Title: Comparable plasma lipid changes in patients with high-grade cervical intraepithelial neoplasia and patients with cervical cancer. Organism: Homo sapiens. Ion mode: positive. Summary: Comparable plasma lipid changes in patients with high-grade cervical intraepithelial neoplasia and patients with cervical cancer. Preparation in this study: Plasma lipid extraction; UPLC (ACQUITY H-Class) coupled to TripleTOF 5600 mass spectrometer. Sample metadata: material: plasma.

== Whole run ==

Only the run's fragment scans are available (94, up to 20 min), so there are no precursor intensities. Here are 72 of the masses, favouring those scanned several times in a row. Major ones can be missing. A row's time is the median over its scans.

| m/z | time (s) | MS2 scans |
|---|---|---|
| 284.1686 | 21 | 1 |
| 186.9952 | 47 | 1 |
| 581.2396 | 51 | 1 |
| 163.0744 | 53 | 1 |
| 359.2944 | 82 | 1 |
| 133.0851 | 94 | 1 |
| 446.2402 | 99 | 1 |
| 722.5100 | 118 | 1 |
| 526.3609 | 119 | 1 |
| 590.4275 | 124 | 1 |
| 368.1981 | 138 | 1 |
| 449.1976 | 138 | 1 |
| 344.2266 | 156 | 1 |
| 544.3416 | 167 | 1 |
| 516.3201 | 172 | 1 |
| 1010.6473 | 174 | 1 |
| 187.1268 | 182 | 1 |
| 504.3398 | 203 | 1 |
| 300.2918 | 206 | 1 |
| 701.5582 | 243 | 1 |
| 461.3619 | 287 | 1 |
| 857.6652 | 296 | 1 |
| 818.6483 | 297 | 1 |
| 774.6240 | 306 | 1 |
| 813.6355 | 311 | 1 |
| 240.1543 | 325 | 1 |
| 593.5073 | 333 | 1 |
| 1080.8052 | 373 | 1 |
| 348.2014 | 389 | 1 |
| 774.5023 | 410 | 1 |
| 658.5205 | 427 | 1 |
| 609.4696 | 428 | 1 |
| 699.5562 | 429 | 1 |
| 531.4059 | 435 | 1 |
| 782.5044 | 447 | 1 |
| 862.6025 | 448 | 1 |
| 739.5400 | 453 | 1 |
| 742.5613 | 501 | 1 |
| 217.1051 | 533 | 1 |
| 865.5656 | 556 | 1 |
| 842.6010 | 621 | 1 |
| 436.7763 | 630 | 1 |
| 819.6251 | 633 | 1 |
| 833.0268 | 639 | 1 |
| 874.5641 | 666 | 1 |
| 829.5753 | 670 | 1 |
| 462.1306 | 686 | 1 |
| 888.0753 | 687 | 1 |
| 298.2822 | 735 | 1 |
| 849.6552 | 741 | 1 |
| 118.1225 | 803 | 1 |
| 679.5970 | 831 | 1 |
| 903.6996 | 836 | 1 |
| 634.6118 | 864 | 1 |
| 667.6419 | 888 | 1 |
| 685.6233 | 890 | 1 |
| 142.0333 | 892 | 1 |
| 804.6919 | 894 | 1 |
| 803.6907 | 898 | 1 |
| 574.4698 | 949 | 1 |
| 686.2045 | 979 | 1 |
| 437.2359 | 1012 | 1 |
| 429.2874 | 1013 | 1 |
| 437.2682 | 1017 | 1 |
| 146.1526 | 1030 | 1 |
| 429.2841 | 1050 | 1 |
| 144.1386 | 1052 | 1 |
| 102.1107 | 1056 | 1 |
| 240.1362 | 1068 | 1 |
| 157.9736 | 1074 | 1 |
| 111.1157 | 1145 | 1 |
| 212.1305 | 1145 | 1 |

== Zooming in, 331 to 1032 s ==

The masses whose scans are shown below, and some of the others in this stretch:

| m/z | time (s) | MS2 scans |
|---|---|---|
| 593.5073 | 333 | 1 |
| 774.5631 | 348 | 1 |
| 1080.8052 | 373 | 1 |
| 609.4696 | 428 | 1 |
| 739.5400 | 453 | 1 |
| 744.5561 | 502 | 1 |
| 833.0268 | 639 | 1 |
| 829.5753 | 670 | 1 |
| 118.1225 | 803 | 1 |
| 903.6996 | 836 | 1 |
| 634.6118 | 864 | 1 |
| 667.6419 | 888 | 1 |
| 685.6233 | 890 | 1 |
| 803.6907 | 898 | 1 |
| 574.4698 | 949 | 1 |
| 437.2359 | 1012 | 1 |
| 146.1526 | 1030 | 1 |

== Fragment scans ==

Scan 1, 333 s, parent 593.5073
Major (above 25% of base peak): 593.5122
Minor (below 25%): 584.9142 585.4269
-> Likely inorganic or metal-containing ion.

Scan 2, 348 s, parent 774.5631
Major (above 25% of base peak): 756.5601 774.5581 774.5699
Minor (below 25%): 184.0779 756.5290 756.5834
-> Ion formula probably C42H81NO9P+.

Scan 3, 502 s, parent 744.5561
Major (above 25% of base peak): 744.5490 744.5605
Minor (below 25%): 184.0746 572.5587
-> C41H79NO8P+; most likely C41H78NO8P as [M+H]+. No structure assigned.

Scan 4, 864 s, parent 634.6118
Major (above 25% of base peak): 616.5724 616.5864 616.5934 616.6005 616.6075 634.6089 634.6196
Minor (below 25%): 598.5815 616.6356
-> Likely inorganic or metal-containing ion.

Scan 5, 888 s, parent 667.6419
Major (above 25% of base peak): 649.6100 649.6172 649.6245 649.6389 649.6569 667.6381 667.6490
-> Likely inorganic or metal-containing ion.

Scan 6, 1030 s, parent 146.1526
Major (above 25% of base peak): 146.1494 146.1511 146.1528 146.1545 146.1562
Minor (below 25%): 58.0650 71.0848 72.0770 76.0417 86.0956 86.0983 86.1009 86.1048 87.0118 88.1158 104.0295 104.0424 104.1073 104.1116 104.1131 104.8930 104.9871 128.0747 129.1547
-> Assigned ions: 104.1073 C5H14NO+, 86.0956 C5H12N+. Ion formula probably C8H20NO+.

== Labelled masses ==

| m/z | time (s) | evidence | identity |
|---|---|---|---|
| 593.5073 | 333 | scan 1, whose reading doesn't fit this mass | no label |
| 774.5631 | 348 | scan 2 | tentatively C42H81NO9P+ |
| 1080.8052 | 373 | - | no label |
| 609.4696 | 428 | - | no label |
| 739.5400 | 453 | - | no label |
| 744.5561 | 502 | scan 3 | probably C41H78NO8P [M+H]+ |
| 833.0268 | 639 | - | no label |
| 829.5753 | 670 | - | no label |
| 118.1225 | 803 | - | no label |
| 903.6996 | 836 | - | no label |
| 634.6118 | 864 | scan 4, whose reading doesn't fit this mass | no label |
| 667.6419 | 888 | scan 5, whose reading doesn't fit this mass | no label |
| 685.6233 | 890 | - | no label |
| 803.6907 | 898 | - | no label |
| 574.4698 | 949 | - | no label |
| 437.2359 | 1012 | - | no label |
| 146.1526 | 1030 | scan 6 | tentatively C8H20NO+ |